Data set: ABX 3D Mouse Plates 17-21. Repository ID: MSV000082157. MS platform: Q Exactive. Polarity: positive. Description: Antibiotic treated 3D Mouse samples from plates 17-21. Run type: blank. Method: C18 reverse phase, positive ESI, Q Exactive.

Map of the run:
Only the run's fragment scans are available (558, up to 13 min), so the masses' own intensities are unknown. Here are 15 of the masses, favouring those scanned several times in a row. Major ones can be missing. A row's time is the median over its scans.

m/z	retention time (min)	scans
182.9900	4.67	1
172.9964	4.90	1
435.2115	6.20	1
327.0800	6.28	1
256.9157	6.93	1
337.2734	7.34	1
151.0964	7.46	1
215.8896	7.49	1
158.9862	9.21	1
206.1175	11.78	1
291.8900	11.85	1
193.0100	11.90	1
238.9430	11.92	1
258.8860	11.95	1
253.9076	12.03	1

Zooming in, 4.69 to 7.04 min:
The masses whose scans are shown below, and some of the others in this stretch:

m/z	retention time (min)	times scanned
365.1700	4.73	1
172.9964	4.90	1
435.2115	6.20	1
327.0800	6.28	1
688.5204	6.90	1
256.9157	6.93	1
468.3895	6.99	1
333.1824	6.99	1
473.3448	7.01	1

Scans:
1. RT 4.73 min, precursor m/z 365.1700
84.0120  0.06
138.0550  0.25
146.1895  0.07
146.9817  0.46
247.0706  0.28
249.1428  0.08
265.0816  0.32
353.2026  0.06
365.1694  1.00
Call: Ion C14H31NaO7P+, likely [M+Na]+ of C14H31O7P; structure open.
Fragment ions:
146.9817: C2H5NaO4P+
247.0706: C8H17NaO5P+
265.0816: C8H19NaO6P+
365.1694: C14H31NaO7P+ precursor
Structure candidates for C14H31O7P [M+Na]+, most likely first:
bis(2-butoxyethyl) 2-hydroxyethyl phosphate, CCCCOCCOP(=O)(OCCO)OCCOCCCC 45%
not listed 55%

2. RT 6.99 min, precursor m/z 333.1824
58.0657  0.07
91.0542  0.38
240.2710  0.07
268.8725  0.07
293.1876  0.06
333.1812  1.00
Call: Ion formula probably C18H30KO3+. Another ion of the same compound would help confirm this.
Fragment ions:
91.0542: C7H7+
333.1812: C18H30KO3+ precursor

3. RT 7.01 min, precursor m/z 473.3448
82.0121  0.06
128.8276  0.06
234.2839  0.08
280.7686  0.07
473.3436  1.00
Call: Ion formula probably C24H50NaO7+. Another ion of the same compound would help confirm this.

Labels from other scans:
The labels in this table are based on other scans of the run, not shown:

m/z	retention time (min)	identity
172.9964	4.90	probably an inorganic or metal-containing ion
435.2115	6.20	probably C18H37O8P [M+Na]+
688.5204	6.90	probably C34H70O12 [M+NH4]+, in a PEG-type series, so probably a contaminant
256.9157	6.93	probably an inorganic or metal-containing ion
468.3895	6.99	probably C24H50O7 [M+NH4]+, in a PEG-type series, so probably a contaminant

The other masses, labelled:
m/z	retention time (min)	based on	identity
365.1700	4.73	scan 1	probably C14H31O7P [M+Na]+
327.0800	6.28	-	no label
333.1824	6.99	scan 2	tentatively C18H30KO3+
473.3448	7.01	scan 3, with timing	probably [M+Na]+ of the molecule that gives 468.3895 (C24H50O7), in a PEG-type series, so probably a contaminant

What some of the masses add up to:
- At 6.99 min, 2 masses probably come from one molecule, C24H50O7, in a PEG-type series, so probably a contaminant: 468.3895 [M+NH4]+ and 473.3448 [M+Na]+.